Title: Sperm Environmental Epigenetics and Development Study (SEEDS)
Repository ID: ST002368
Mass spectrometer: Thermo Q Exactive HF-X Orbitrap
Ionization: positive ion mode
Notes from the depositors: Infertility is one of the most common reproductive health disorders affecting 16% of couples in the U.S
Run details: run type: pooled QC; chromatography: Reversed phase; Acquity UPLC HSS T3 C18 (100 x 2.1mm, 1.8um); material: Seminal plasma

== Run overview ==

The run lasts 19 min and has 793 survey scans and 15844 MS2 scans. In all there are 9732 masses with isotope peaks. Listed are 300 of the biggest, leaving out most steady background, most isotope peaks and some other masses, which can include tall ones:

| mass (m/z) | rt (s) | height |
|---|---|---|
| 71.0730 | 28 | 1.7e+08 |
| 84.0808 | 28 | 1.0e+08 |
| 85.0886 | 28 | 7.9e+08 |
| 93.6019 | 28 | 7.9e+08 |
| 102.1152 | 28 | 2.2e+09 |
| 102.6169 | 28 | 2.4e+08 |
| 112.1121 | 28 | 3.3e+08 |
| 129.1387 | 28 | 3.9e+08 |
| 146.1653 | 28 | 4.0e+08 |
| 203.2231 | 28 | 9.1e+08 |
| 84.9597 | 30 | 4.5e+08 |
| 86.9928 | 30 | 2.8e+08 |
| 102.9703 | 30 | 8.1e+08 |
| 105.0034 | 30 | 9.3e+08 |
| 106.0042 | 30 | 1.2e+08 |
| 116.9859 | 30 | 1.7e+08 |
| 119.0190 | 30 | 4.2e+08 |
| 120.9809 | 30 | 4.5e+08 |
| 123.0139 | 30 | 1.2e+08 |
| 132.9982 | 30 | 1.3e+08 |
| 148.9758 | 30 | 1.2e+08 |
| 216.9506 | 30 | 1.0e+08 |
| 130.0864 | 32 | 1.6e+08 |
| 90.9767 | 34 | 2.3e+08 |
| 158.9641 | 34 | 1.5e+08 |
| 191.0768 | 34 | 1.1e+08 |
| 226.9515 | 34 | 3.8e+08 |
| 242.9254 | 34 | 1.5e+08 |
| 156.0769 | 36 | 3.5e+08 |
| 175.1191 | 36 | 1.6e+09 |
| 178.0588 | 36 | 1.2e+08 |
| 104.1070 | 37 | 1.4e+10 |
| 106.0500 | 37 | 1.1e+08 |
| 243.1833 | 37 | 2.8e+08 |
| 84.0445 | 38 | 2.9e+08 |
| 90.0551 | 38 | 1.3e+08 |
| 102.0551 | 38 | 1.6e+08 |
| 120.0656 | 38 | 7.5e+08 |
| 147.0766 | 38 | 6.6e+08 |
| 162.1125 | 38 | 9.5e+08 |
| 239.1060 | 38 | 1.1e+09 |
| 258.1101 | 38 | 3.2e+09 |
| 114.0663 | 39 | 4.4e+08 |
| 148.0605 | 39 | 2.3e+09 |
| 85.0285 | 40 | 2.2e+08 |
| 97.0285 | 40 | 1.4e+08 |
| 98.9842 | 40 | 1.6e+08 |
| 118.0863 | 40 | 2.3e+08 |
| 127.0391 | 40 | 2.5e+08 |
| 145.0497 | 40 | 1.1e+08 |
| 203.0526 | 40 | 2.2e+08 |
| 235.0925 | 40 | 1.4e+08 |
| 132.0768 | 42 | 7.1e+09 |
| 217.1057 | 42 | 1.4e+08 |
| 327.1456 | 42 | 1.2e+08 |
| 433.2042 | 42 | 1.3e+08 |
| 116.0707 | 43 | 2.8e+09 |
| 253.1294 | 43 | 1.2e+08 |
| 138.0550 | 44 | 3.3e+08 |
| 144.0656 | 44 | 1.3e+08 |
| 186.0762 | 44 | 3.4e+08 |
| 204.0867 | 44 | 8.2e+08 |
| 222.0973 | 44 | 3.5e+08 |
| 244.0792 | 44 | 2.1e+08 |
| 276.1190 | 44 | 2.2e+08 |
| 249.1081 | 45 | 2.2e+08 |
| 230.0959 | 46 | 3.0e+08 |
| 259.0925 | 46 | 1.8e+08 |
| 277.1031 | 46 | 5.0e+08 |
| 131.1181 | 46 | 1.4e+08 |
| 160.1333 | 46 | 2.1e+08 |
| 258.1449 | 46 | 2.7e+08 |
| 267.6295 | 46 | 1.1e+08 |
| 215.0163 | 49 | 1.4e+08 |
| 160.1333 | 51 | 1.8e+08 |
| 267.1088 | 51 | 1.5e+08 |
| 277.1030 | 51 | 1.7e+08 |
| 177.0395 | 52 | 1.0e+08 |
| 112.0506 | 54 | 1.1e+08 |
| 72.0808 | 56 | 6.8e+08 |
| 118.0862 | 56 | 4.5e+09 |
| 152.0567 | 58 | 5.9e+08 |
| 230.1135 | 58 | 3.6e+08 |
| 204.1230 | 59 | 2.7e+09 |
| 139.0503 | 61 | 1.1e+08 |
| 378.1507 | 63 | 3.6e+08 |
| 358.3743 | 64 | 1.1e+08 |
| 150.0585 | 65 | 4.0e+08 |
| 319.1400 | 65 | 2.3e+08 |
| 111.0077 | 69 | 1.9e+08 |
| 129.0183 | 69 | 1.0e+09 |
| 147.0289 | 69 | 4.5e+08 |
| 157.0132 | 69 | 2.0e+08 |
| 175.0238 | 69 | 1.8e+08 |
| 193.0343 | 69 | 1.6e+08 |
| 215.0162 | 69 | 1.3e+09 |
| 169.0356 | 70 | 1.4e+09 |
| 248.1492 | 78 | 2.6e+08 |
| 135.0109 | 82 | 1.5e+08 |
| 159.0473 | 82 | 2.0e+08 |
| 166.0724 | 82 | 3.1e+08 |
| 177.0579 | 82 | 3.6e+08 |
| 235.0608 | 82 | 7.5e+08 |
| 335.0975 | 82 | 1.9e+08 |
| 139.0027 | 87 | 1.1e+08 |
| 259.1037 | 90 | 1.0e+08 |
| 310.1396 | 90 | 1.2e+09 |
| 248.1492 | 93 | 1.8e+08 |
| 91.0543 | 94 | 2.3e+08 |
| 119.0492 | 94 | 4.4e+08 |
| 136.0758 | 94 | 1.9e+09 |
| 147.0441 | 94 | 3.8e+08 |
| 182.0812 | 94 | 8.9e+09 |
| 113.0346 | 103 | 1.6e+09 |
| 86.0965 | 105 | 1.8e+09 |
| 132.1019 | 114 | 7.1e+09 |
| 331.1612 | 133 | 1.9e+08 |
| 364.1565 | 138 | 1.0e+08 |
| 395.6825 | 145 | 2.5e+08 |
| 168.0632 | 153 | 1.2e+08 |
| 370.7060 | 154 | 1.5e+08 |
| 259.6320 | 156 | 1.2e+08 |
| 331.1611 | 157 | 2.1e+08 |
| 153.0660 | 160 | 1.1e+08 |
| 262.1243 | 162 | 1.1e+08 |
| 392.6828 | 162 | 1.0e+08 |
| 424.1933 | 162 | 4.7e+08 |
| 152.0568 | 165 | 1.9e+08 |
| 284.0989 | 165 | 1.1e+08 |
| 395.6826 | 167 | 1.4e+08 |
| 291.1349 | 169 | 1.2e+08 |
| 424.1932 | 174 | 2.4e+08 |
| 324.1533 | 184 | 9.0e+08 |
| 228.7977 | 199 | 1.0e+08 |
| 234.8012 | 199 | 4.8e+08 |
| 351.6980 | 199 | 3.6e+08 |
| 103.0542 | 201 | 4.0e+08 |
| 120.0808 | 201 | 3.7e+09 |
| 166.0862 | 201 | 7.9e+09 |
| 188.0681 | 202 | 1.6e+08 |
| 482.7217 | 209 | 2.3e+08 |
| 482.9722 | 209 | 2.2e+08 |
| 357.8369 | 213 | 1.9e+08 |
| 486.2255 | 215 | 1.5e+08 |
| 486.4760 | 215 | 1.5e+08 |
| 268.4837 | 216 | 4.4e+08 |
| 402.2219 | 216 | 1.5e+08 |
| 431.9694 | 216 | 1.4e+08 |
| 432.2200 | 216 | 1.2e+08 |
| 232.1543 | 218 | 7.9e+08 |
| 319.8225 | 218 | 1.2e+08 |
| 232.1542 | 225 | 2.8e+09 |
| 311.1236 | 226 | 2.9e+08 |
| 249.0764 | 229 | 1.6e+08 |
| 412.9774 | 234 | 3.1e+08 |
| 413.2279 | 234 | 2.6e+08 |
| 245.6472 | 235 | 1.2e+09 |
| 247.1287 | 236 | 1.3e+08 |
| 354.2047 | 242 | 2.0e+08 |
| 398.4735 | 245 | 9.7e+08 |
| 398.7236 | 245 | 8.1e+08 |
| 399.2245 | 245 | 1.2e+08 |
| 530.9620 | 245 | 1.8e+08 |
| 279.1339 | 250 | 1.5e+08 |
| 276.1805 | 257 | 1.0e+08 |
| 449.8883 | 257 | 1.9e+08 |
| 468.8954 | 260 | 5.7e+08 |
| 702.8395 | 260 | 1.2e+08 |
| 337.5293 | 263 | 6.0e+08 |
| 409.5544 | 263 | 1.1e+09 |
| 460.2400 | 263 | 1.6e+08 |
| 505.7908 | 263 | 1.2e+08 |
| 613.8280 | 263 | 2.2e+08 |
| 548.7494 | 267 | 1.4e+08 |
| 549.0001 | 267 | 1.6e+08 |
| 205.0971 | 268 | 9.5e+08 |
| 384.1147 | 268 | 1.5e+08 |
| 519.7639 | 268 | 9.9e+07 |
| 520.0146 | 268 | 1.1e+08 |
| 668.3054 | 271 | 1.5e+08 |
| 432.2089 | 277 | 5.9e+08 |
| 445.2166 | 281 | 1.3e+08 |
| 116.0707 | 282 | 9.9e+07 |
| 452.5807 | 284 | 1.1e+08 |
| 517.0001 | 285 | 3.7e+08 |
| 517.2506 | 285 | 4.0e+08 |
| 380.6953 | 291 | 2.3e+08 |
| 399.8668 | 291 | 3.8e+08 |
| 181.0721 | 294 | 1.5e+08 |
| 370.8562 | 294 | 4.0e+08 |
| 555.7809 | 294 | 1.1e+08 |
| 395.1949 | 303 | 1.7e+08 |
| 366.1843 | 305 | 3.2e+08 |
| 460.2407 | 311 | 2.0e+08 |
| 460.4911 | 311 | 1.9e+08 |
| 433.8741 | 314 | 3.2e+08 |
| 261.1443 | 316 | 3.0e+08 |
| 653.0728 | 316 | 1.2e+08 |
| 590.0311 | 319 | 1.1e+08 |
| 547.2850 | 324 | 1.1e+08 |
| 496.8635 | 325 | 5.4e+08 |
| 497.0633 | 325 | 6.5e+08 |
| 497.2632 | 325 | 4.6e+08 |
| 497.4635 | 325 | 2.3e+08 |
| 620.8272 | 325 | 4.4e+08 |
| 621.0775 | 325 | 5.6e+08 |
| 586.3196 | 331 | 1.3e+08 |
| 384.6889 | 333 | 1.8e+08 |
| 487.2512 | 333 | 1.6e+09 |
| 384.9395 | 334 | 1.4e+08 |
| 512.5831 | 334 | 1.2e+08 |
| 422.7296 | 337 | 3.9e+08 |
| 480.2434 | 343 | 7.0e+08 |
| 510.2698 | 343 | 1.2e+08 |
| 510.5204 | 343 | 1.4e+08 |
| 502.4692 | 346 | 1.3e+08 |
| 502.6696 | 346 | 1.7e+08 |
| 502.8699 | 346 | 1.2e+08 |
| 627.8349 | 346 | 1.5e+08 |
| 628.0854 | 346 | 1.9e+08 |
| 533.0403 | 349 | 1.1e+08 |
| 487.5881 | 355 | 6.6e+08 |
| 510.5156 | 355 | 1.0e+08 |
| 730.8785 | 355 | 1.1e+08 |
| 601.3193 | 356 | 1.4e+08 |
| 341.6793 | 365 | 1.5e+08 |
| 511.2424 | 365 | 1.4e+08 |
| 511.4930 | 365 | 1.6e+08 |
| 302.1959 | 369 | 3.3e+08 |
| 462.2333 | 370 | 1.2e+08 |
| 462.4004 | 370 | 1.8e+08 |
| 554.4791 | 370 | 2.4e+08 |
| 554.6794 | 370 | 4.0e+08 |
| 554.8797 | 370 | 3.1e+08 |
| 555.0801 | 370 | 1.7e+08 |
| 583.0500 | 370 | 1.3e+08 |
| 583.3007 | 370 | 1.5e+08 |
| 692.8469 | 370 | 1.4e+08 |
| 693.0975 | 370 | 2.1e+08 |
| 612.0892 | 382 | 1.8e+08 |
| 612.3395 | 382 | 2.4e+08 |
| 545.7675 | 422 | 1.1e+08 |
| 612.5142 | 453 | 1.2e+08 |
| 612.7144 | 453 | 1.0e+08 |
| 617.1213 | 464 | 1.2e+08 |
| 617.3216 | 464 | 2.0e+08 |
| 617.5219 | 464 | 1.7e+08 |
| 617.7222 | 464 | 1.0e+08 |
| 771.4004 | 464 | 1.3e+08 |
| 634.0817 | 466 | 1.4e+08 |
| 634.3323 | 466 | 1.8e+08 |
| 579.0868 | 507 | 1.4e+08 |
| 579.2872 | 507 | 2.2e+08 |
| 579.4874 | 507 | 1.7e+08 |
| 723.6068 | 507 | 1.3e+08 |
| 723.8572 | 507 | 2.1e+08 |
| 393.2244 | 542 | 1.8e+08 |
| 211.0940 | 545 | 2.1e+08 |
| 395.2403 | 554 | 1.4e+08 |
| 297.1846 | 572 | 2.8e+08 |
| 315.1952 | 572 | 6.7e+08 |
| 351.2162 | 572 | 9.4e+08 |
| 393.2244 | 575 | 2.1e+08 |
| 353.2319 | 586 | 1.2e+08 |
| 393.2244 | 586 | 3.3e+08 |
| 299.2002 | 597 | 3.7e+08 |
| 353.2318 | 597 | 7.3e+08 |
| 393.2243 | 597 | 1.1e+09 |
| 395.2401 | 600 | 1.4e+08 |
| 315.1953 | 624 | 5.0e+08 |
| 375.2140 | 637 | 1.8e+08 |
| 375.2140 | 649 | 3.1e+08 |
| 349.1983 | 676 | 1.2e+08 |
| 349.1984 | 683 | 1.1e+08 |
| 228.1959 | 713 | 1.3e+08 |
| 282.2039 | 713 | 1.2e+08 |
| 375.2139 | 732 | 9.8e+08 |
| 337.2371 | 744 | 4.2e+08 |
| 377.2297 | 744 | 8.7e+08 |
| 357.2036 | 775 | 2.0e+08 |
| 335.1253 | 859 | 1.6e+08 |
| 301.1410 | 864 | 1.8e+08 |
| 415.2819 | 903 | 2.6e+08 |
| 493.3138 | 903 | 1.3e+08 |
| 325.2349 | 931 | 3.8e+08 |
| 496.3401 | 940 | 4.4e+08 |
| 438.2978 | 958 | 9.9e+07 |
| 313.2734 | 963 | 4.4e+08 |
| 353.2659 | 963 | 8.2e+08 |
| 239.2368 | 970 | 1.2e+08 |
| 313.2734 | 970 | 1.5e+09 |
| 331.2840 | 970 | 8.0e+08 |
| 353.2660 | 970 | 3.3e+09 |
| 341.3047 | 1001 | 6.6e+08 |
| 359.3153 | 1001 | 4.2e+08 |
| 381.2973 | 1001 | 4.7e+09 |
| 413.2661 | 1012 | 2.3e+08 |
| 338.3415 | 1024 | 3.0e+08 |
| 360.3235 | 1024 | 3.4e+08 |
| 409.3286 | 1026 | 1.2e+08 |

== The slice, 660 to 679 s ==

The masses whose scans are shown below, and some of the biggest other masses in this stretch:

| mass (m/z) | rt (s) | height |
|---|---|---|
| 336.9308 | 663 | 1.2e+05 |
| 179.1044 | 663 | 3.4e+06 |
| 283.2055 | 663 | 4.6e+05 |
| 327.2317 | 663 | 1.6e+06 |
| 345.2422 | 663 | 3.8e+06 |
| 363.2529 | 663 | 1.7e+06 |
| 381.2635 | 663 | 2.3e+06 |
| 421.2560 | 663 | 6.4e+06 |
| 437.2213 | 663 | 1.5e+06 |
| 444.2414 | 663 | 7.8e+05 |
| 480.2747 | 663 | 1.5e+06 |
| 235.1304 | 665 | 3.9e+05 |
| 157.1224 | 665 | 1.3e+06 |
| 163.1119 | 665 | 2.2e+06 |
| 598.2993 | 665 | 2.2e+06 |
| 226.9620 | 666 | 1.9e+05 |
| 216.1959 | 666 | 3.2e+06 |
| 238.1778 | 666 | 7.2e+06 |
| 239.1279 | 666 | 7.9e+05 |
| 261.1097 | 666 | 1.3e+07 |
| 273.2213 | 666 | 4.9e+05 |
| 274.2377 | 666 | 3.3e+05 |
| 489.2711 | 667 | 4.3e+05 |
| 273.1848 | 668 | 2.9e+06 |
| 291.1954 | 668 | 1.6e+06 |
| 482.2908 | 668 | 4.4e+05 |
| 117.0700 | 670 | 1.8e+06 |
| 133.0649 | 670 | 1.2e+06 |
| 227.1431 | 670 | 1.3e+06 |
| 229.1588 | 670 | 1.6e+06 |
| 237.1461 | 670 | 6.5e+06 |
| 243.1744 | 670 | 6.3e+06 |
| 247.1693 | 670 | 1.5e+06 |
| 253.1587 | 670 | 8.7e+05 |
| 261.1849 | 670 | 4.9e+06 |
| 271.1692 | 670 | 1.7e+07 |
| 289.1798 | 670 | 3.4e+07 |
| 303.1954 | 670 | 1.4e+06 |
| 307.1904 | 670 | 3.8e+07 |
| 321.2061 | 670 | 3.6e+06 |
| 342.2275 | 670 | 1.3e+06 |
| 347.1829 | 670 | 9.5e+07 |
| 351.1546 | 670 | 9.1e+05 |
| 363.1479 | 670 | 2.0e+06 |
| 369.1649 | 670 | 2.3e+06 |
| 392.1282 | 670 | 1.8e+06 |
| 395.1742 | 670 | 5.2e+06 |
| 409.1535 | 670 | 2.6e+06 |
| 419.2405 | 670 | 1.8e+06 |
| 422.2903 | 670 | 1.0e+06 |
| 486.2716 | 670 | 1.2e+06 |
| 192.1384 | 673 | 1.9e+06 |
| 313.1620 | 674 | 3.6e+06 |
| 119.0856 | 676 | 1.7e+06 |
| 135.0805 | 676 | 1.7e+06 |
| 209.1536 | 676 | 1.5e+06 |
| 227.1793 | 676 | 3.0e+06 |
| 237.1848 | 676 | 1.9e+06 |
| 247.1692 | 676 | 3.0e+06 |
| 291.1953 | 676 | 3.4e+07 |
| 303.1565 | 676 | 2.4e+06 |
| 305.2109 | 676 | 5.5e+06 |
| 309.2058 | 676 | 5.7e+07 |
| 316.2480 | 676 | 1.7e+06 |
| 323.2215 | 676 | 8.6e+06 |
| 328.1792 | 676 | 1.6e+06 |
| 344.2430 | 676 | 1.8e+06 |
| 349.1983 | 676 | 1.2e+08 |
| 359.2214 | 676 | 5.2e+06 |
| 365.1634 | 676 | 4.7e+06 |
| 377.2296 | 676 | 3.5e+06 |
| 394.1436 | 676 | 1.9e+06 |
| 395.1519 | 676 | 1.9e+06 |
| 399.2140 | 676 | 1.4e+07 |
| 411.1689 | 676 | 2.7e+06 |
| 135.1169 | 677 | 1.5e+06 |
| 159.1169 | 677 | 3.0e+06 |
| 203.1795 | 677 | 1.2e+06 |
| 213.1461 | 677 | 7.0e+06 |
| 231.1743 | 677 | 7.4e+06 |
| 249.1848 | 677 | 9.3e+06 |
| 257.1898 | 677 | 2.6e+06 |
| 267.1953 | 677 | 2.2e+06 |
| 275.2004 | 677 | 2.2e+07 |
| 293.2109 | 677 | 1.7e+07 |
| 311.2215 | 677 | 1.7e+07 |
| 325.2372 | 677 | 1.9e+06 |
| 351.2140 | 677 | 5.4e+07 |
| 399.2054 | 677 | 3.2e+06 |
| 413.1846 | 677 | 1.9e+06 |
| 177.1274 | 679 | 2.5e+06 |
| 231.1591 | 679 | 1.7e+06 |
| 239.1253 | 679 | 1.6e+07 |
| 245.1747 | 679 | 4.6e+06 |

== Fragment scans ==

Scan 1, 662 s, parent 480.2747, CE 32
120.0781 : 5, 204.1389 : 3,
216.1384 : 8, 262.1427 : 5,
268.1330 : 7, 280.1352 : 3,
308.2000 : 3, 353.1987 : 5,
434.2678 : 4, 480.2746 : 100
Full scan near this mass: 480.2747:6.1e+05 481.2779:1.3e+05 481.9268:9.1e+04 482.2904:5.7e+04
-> Ion C29H38NO5+, likely [M+H]+ of C29H37NO5; structure open. (p = 0.75)

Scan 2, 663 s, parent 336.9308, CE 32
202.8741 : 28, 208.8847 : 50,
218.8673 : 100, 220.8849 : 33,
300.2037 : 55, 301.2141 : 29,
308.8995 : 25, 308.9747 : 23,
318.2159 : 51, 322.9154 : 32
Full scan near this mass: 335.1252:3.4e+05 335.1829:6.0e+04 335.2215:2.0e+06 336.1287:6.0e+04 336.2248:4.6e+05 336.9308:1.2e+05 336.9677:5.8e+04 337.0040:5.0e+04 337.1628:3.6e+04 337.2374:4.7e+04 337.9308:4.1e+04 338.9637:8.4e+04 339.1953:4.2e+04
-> Reads as inorganic or metal-containing ion. (p = 0.80) The spectrum may be mixed.

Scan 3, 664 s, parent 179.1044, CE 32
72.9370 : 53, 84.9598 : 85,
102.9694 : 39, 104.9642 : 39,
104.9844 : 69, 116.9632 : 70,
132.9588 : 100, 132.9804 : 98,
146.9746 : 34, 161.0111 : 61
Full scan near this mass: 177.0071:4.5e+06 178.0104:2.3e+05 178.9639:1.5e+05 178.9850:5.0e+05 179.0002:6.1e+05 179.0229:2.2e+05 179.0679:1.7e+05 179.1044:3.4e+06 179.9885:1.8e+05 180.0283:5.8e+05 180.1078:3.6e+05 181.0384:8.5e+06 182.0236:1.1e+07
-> Tentative composition C9H16NaO2+. Another ion of the same compound would help confirm this. Some main peaks are unassigned, so the spectrum may be mixed.

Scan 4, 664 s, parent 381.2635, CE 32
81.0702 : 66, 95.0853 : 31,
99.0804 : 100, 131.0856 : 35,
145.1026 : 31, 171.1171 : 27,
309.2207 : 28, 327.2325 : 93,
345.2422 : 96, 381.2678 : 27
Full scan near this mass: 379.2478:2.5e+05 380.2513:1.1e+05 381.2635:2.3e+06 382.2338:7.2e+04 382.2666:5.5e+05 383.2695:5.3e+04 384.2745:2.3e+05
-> Fragments: 345.2422 C22H33O3+, 327.2325 C22H31O2+, 99.0804 C6H11O+. Composition C22H37O5+; not identified further. (p = 1.00)

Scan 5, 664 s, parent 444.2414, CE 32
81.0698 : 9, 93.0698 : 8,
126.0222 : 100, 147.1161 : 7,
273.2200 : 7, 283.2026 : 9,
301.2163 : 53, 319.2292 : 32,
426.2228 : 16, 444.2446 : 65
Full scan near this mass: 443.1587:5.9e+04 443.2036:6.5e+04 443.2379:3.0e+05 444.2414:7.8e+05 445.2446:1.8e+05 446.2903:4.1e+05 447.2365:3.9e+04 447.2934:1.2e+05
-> Fragments with one fitting formula: 93.0698 C7H9+, 81.0698 C6H9+.

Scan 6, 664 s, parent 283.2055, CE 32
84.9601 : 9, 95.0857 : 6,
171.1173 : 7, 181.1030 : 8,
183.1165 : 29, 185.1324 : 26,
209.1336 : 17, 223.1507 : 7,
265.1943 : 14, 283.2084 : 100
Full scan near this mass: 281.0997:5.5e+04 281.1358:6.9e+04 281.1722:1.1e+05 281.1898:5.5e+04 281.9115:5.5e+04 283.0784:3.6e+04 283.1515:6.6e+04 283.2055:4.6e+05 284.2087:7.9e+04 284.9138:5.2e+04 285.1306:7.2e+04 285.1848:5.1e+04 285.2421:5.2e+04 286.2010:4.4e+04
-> Precursor loses H2O to 265.1943. Fragments with one fitting formula: 171.1173 C13H15+, 95.0857 C7H11+.

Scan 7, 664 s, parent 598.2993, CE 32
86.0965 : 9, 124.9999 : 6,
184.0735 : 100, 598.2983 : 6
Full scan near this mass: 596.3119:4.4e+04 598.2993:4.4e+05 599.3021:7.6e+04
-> Tentative formulas, best first: C26H49NO12P+, score 0.62. Top candidate: [M+H]+ of C26H48NO12P. Fragments with one fitting formula: 86.0965 C5H12N+.

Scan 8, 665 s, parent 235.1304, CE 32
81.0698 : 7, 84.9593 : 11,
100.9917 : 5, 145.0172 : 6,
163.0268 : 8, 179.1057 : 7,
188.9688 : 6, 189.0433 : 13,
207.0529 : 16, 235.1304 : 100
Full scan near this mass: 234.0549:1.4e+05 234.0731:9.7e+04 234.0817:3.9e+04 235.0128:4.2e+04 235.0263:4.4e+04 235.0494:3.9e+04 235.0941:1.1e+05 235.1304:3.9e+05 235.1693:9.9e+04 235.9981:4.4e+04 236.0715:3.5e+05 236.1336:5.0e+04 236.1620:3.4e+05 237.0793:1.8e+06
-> Tentative composition C12H20NaO3+. Another ion of the same compound would help confirm this.

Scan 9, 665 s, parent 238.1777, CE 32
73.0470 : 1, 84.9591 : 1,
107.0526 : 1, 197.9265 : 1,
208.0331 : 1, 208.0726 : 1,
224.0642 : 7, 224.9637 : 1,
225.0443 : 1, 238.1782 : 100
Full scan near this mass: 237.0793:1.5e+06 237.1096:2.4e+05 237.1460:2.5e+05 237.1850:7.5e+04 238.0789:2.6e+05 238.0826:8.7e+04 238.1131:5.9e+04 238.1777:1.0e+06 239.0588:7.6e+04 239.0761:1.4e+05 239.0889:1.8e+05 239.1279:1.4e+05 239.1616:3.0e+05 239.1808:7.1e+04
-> Composition C12H25NNaO2+; not identified further. Another ion of the same compound would help confirm this.

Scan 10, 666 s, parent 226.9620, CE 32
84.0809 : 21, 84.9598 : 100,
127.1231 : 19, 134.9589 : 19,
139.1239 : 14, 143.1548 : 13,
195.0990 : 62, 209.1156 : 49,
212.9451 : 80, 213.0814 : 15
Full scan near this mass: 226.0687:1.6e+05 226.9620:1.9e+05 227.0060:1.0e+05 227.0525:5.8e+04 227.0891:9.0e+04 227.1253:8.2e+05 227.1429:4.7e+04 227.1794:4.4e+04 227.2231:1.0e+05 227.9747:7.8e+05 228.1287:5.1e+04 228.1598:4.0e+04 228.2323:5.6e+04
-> Not annotated. The spectrum may be mixed.

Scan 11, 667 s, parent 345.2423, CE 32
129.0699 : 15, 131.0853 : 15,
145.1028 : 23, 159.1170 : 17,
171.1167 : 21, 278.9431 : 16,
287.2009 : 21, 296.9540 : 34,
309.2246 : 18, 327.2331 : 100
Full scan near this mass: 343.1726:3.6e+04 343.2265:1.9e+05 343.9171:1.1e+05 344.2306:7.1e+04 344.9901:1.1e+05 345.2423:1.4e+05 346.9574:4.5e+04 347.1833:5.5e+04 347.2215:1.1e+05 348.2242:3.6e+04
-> Elutes with scan 4, whose fragments include this mass, so it may be a piece broken off in the ion source. From this scan alone: Composition C22H33O3+; not identified further. (p = 1.00)

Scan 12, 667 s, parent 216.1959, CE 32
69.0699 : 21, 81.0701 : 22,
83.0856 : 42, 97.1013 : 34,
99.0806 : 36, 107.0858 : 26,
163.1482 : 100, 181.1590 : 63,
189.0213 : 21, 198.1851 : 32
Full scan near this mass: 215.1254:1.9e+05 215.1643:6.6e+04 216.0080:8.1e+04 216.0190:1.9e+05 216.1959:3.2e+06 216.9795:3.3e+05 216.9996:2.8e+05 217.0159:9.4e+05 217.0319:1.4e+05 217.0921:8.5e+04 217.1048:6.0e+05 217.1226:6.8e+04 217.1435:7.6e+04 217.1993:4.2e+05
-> Assigned product ions: 181.1590 C12H21O+, 163.1482 C12H19+, 83.0856 C6H11+. Composition C12H26NO2+; not identified further. (p = 1.00)

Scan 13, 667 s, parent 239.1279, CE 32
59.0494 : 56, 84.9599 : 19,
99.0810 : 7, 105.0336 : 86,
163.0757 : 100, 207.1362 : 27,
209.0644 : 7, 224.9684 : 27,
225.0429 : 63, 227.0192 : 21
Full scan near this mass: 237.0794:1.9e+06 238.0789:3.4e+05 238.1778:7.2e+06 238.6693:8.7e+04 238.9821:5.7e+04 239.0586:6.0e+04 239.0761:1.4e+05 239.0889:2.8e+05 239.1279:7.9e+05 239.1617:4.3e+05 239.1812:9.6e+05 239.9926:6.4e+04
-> Tentative composition C13H19O4+. This spectrum alone may not be enough to confirm it. (p = 0.84) The spectrum may be mixed.

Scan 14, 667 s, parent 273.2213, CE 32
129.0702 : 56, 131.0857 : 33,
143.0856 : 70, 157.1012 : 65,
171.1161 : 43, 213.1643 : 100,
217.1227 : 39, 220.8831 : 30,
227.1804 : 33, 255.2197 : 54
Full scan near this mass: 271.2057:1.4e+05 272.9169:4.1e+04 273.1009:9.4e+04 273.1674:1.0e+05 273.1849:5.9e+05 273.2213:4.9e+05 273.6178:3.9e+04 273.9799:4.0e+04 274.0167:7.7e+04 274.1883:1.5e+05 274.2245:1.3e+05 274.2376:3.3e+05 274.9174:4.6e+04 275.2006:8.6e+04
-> Fragment formulas: 213.1643 C16H21+, 157.1012 C12H13+, 143.0856 C11H11+. Composition C19H29O+; not identified further. (p = 0.91)

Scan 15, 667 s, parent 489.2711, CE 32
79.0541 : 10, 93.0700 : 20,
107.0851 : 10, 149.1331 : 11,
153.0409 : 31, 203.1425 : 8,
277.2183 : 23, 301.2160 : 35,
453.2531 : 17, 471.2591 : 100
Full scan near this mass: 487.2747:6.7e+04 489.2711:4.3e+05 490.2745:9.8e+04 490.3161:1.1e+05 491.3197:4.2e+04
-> Ion C25H37N4O6+, likely [M+H]+ of C25H36N4O6; structure open. (p = 0.77)

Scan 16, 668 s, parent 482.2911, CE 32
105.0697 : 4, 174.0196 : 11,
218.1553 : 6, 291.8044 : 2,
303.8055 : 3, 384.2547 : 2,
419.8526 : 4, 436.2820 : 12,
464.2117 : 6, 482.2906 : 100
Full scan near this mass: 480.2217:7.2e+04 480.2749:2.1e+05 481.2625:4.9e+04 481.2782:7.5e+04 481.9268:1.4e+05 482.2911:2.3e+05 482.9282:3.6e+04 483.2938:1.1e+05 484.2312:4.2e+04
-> Composition C29H40NO5+; not identified further. A better scan would help confirm this.

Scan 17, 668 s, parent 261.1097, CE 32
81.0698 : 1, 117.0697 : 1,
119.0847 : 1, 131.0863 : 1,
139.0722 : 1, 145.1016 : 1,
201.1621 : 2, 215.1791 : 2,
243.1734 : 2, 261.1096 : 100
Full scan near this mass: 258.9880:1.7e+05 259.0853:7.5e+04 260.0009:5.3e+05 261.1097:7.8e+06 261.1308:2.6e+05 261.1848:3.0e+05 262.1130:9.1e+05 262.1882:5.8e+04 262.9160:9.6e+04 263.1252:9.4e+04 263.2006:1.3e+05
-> Tentative composition C13H18NaO4+. This spectrum alone may not be enough to confirm it. (p = 0.58)

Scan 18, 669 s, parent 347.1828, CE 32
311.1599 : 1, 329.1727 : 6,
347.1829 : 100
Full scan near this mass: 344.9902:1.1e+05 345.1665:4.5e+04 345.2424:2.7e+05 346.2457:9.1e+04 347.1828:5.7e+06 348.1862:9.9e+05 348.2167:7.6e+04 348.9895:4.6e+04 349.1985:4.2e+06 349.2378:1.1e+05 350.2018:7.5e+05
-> Tentative composition C18H28NaO5+. (p = 0.67).
Candidates for C18H28O5 [M+Na]+, with the chance of each: CCC=CCC1C(O)CC(=O)C1C=CC(O)CCCCC(=O)O 0.15; CCC1C(=O)CC(O)C1C=CC(O)CC=CCCCCC(=O)O 0.09; CCC(O)C=CC1C(O)CC(=O)C1CC=CCCCCC(=O)O 0.06; CCCCCC(O)C=CC1=C(CCCCC(=O)O)C(=O)CC1O (in silico) 0.03; something else 0.67

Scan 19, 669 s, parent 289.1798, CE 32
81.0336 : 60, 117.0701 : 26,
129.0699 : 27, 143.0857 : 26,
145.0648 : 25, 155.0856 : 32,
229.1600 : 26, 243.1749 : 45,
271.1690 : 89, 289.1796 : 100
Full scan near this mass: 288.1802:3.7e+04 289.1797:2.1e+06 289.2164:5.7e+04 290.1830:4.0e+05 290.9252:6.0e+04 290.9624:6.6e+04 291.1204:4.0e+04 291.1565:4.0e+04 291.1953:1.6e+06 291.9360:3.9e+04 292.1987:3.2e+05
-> Assigned ions: 271.1690 C18H23O2+, 155.0856 C12H11+, 143.0857 C11H11+, 129.0699 C10H9+, 117.0701 C9H9+, 81.0336 C5H5O+. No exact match. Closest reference: Arbaprostil, CCCCCC(C)(O)C=CC1C(O)CC(=O)C1CC=CCCCC(=O)O ([M+H-2H2O]+ 331.2268), shifted by -42.0470 (-C3H6). That gives C18H25O3+. The link is tentative.

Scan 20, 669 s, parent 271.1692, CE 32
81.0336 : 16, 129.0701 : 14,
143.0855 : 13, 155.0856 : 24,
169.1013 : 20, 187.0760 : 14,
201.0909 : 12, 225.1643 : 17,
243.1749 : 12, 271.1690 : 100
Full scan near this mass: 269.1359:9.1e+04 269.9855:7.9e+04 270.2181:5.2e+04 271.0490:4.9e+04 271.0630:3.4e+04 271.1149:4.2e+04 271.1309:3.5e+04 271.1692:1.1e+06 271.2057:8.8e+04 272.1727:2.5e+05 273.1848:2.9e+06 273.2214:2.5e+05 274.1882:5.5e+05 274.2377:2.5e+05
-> Elutes with scan 19, and together they fit one molecule, C18H24O3, as [M+H]+ there and [M+H-H2O]+ here. That would make the ion C18H23O2+.

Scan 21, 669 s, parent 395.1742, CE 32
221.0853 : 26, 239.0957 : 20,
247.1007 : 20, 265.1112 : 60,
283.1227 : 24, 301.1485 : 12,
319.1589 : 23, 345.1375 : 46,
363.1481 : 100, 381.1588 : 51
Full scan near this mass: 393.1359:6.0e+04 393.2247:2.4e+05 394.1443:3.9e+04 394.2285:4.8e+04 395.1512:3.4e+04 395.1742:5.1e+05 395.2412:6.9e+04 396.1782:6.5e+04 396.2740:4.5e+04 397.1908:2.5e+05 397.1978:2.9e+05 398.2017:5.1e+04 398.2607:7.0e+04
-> Probably not a sample metabolite as such: calcium adduct ion, CaC16H34NO5Cl+. (p = 0.50)

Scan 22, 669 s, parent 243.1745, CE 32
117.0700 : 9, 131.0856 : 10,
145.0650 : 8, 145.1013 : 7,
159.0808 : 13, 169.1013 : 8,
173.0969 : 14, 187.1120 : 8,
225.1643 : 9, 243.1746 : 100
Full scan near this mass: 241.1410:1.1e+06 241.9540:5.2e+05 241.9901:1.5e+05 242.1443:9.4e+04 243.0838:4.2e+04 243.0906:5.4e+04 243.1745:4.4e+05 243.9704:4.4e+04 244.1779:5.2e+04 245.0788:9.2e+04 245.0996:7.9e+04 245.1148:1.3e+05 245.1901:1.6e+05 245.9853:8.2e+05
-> Elutes with scan 19, whose fragments include this mass, so it may be a piece broken off in the ion source. Going by this scan only: Fragment formulas: 225.1643 C17H21+, 173.0969 C12H13O+, 159.0808 C11H11O+, 145.0650 C10H9O+, 131.0856 C10H11+, 117.0700 C9H9+. Composition C17H23O+; not identified further. (p = 1.00)

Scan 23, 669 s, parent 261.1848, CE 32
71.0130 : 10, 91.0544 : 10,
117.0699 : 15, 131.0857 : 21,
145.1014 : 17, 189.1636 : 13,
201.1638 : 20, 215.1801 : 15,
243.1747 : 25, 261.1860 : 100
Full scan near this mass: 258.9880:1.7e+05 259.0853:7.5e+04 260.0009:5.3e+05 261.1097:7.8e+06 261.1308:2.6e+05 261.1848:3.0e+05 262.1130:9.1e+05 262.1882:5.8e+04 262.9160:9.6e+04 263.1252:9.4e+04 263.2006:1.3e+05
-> A weak lead: FA 17:4;O, C17H26O3, [M+H-H2O]+. (p = 0.51) The spectrum may be mixed.

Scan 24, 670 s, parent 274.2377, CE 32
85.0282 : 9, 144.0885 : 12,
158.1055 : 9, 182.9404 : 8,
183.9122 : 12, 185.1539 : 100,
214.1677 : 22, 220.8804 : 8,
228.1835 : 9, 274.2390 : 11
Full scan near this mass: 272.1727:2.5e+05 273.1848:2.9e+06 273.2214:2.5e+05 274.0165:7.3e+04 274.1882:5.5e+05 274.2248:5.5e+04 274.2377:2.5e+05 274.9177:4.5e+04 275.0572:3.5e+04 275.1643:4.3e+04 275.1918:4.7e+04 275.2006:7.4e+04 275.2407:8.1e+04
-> Ion C15H32NO3+, likely [M]+ of C15H32NO3; structure open. A better scan would help confirm this. (p = 0.76) The spectrum may be mixed.
Candidates for C15H32NO3 [M]+, with the chance of each: CCCCCCCCC(=O)OCC[N+](C)(C)CCO (in silico) 0.10; something else 0.90

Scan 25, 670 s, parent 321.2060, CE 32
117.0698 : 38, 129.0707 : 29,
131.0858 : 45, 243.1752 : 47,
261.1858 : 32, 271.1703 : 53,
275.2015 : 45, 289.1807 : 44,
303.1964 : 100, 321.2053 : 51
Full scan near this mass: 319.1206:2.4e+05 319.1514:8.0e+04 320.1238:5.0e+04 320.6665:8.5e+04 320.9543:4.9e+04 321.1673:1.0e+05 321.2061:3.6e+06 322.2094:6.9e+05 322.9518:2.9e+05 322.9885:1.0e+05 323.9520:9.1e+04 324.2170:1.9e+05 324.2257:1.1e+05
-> Fragments: 303.1964 C19H27O3+, 271.1703 C18H23O2+. Composition C19H29O4+; not identified further. (p = 1.00)

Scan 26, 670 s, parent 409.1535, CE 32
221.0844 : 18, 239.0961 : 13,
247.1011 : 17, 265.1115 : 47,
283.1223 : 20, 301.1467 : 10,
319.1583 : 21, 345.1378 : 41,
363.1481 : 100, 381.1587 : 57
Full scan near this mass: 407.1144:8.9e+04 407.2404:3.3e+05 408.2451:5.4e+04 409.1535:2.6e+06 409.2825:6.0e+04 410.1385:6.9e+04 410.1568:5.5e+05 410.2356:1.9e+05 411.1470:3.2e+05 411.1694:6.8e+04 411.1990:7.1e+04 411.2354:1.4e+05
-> Tentative formulas, best first: C18H25N4O5S+, score 0.17. Precursor loses CO to 381.1587, CH2O2 to 363.1481, CH2O2 + H2O to 345.1378, C6H10O5 to 247.1011.

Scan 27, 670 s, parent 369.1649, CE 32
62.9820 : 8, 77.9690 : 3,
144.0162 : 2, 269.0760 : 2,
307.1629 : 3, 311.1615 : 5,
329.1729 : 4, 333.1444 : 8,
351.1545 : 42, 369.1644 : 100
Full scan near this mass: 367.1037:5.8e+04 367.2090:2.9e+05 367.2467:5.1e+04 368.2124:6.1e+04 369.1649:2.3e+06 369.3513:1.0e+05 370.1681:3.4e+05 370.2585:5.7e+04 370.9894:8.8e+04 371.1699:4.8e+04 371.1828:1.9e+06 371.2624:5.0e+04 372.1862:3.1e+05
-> Elutes with scan 18, and the two masses fit one molecule, C18H28O5, as [M+Na]+ there and [M+2Na-H]+ here. From this scan alone: Precursor loses H2O to 351.1545, 2 H2O to 333.1444.

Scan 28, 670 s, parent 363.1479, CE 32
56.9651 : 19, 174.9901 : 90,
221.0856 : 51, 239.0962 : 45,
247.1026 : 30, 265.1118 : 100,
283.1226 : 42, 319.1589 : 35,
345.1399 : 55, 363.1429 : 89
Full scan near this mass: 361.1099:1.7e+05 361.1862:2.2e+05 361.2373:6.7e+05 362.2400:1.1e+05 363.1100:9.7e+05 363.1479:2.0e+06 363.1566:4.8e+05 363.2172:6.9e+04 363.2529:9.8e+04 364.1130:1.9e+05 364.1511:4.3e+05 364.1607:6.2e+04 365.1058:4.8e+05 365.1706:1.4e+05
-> Probably not a sample metabolite as such: calcium adduct ion, CaC15H30NO4Cl+. (p = 0.68)

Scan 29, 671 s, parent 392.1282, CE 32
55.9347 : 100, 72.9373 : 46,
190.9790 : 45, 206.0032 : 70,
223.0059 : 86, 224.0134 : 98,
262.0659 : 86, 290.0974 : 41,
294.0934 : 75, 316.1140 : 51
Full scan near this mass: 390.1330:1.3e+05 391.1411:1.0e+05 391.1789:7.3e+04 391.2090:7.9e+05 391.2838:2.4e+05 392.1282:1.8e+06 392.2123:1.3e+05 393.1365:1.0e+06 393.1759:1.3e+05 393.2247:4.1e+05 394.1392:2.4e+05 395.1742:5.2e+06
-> Probably not a sample metabolite as such: iron adduct ion, FeC16H31NO4Cl+. (p = 0.81)

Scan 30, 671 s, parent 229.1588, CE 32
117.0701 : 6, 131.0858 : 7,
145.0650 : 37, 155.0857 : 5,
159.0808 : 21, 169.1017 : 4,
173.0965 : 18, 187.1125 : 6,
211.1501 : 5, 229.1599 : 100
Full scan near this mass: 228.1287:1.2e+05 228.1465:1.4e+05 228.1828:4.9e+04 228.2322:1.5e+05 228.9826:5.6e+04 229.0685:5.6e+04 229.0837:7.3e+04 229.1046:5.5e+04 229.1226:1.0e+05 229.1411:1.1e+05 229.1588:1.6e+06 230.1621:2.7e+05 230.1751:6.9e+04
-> Composition C16H21O+; not identified further. (p = 0.99)

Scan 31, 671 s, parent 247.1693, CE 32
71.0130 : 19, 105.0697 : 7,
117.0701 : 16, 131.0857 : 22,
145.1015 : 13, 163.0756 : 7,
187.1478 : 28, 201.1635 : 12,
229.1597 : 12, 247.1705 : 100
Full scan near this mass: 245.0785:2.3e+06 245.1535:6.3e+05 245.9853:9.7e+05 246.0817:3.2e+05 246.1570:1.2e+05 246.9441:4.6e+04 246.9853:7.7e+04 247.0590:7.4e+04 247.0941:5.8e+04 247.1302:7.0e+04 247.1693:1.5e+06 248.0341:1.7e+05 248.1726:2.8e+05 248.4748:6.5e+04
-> Fragment formulas: 187.1478 C14H19+, 131.0857 C10H11+. Composition C16H23O2+; not identified further. (p = 1.00)

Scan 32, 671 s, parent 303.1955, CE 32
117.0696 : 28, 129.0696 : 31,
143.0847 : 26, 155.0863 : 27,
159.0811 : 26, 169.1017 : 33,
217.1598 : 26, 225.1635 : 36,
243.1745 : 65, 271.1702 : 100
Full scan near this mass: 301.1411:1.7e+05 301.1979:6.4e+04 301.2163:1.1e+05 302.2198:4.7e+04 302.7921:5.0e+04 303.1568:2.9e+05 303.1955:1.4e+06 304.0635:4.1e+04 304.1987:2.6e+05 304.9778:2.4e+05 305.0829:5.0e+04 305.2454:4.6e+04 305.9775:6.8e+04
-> Comes out with scan 25, whose fragments include this mass, so it may be a piece broken off in the ion source. Going by this scan only: Fragments: 271.1702 C18H23O2+, 243.1745 C17H23O+, 225.1635 C17H21+, 169.1017 C13H13+. Composition C19H27O3+; not identified further. (p = 1.00)

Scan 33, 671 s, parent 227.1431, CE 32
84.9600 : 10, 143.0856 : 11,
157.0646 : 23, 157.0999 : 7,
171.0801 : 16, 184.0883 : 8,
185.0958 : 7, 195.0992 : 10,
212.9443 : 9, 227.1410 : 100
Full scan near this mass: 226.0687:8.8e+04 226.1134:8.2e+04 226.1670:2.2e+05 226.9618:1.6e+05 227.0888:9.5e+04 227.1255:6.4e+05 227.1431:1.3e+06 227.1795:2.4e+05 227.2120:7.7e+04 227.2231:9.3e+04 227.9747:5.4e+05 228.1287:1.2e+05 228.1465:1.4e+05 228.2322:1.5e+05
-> Precursor loses C3H6 to 185.0958, C4H8 to 171.0801. Fragments with one fitting formula: 143.0856 C11H11+. The spectrum may be mixed.

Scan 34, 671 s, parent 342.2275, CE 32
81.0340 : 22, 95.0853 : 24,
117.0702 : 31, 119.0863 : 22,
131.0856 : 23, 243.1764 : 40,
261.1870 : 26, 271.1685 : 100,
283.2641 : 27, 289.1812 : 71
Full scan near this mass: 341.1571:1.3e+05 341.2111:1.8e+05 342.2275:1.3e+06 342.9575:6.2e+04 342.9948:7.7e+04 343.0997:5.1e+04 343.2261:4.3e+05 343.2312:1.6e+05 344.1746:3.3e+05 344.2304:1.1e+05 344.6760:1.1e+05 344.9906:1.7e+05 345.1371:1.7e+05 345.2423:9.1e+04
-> Appears at about the same time as scan 18, and the two masses fit one molecule, C18H28O5, as [M+Na]+ there and [M+NH4]+ here. So this ion is probably C18H32NO5+.
Candidates for C18H28O5 [M+NH4]+, with the chance of each: 2,3-dinor-prostaglandin E2, CCCCCC(O)C=CC1C(O)CC(=O)C1CC=CCC(=O)O 0.24; something else 0.76

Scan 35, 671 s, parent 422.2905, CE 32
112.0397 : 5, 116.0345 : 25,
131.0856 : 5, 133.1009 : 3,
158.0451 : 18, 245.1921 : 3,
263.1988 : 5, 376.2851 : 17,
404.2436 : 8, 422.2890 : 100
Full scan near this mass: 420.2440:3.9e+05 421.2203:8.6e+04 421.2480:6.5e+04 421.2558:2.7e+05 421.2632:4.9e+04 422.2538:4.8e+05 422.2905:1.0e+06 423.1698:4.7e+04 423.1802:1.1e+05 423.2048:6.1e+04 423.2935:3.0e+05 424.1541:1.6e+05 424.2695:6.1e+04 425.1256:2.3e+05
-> Tentative composition C24H40NO5+. (p = 0.78)

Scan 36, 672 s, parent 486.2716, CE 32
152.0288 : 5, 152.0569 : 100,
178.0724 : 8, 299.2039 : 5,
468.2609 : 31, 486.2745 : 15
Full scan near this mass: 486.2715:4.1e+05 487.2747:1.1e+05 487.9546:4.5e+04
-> Fragment formulas: 468.2609 C25H34N5O4+, 178.0724 C7H8N5O+, 152.0569 C5H6N5O+. Tentative composition C25H36N5O5+. (p = 0.66)

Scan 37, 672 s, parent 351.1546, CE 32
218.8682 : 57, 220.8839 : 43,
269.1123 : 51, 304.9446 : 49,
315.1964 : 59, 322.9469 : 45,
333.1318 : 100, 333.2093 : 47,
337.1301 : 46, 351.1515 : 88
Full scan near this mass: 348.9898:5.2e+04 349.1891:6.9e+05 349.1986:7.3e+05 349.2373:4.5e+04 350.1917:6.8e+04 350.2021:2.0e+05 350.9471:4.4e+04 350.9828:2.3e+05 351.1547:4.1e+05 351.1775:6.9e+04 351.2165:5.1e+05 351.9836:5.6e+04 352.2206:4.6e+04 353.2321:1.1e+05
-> No confident match or formula. The spectrum may be mixed.

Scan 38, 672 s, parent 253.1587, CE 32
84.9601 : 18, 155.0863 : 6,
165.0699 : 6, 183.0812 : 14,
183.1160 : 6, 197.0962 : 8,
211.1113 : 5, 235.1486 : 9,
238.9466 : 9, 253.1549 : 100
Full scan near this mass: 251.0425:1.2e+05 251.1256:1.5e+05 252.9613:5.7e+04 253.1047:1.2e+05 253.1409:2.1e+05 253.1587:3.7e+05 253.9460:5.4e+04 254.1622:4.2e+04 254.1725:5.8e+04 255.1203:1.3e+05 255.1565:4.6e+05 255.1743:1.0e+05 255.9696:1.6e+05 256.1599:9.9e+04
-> Appears at about the same time as scan 19, and together they fit one molecule, C18H24O3, as [M+H]+ there and [M+H-2H2O]+ here. From this scan alone: Precursor loses H2O to 235.1486, C3H6 to 211.1113, C4H8 to 197.0962. The spectrum may be mixed.

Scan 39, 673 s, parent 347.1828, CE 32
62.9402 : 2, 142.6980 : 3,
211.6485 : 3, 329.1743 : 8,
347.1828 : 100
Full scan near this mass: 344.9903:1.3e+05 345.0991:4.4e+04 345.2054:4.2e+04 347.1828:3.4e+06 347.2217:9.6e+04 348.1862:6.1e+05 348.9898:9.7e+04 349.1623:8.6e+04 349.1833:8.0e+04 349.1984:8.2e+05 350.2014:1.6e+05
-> Appears at about the same time as scan 34, and together they fit one molecule, C18H28O5, as [M+NH4]+ there and [M+Na]+ here. That would make the ion C18H28NaO5+.

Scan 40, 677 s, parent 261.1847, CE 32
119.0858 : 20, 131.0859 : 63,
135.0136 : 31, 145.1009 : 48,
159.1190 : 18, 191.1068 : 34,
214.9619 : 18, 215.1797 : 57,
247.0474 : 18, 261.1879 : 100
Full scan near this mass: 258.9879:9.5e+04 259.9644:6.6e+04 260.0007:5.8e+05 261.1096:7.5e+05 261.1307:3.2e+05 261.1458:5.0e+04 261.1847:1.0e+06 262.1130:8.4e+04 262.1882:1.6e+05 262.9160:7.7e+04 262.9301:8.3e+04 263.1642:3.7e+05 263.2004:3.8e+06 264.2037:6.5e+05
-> Fragment formulas: 215.1797 C16H23+, 191.1068 C12H15O2+, 145.1009 C11H13+, 131.0859 C10H11+. Composition C17H25O2+; not identified further. (p = 1.00)

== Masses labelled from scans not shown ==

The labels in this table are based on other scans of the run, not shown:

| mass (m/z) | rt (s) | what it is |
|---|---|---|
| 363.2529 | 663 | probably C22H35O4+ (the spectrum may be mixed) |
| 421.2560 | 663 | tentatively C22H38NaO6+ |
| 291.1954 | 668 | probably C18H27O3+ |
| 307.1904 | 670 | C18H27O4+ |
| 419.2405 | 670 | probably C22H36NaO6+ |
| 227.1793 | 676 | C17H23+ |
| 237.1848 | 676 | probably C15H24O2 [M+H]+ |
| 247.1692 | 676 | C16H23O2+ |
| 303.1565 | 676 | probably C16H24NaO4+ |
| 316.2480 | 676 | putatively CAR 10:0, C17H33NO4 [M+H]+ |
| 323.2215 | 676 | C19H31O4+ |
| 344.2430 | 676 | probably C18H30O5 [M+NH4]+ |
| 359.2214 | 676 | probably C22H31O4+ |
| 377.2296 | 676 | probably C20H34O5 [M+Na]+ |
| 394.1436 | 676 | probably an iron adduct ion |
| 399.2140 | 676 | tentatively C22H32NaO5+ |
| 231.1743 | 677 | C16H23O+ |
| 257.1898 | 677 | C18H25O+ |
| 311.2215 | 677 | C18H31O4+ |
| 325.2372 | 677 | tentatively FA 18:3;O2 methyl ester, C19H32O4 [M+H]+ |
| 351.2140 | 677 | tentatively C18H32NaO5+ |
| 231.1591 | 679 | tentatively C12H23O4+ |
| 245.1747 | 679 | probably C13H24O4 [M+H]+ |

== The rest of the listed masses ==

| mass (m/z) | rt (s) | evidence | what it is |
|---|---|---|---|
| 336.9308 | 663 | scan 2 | probably an inorganic or metal-containing ion |
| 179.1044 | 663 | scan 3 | tentatively C9H16NaO2+ (the spectrum may be mixed) |
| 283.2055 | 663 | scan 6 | unknown |
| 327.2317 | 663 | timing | probably an in-source fragment of the molecule that gives 381.2635 (C22H37O5+) |
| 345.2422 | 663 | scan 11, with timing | C22H33O3+, probably an in-source fragment of the molecule that gives 381.2635 (C22H37O5+) |
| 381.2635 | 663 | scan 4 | C22H37O5+ |
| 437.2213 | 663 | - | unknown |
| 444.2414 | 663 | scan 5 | unknown |
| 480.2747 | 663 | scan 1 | probably C29H37NO5 [M+H]+ |
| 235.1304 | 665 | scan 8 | tentatively C12H20NaO3+ |
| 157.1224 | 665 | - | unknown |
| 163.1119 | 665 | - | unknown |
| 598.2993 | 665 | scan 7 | unknown |
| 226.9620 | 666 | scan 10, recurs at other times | unknown (perhaps background, or a peak's tail) |
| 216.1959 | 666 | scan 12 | C12H26NO2+ |
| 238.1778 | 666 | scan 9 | probably C12H25NNaO2+ |
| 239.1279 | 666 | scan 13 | tentatively C13H19O4+ (the spectrum may be mixed) |
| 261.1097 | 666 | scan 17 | tentatively C13H18NaO4+ |
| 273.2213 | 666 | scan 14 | C19H29O+ |
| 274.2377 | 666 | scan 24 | probably C15H32NO3 [M]+ (the spectrum may be mixed) |
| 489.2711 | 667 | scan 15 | probably C25H36N4O6 [M+H]+ |
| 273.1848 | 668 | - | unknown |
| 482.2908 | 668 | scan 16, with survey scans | probably an isotope peak of 481.2914, and not the ion that its scan alone suggests |
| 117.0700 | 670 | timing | probably an in-source fragment of the molecule that gives 342.2275 (C18H28O5) |
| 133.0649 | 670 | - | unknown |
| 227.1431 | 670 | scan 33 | unknown |
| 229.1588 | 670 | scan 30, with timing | C16H21O+, probably an in-source fragment of the molecule that gives 247.1693 (C16H23O2+) |
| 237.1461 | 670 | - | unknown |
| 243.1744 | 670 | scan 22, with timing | C17H23O+, probably an in-source fragment of the molecule that gives 321.2061 (C19H29O4+) |
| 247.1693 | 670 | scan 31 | C16H23O2+ |
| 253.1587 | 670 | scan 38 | unknown |
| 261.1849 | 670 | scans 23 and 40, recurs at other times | tentatively FA 17:4;O, C17H26O3 [M+H-H2O]+ (the spectrum may be mixed) (perhaps background, or a peak's tail) |
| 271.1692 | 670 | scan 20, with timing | probably [M+H-2H2O]+ of the molecule that gives 307.1904 (C18H26O4) |
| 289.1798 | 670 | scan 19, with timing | probably [M+H-2H2O]+ of the molecule that gives 342.2275 (C18H28O5) |
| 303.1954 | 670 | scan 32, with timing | C19H27O3+, probably an in-source fragment of the molecule that gives 321.2061 (C19H29O4+) |
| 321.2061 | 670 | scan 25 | C19H29O4+ |
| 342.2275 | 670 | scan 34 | probably C18H28O5 [M+NH4]+ |
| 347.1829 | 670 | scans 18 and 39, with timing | probably [M+Na]+ of the molecule that gives 342.2275 (C18H28O5) |
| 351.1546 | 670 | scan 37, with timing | probably [M+2Na-H]+ of the molecule that gives 307.1904 (C18H26O4) |
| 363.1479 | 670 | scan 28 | probably a calcium adduct ion |
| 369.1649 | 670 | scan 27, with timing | probably [M+2Na-H]+ of the molecule that gives 342.2275 (C18H28O5) |
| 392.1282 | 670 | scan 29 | probably an iron adduct ion |
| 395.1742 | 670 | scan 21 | probably a calcium adduct ion |
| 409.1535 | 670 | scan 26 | unknown |
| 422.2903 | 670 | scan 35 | tentatively C24H40NO5+ |
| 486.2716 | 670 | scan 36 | tentatively C25H36N5O5+ |
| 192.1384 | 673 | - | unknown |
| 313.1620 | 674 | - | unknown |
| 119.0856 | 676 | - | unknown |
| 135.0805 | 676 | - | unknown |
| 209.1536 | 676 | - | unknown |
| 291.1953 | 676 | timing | probably [M+H-2H2O]+ of the molecule that gives 344.2430 (C18H30O5) |
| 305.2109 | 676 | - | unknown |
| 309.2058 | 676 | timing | probably [M+H-H2O]+ of the molecule that gives 344.2430 (C18H30O5) |
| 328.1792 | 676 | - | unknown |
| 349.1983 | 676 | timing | probably [M+Na]+ of the molecule that gives 344.2430 (C18H30O5) |
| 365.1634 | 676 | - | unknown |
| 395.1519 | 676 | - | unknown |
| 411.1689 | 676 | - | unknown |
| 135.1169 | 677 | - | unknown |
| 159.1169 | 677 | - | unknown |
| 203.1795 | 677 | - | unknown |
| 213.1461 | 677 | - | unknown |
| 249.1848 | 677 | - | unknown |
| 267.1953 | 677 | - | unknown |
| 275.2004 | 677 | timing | probably [M+H-2H2O]+ of the molecule that gives 311.2215 (C18H30O4) |
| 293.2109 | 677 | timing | probably [M+H-H2O]+ of the molecule that gives 311.2215 (C18H30O4) |
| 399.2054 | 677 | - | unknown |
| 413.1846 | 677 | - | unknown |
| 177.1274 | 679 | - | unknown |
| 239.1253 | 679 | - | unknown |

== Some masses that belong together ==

- At 670 s, 5 masses probably come from one molecule, C18H28O5: 342.2275 [M+NH4]+, 347.1829 [M+Na]+, 289.1798 [M+H-2H2O]+, 369.1649 [M+2Na-H]+ and 117.0700 fragment.
- At 670 s, 3 masses probably come from one molecule, C18H26O4: 307.1904 [M+H]+, 271.1692 [M+H-2H2O]+ and 351.1546 [M+2Na-H]+.
- At 676 s, 4 masses probably come from one molecule, C18H30O5: 344.2430 [M+NH4]+, 349.1983 [M+Na]+, 309.2058 [M+H-H2O]+ and 291.1953 [M+H-2H2O]+.
- At 677 s, 3 masses probably come from one molecule, C18H30O4: 311.2215 [M+H]+, 293.2109 [M+H-H2O]+ and 275.2004 [M+H-2H2O]+.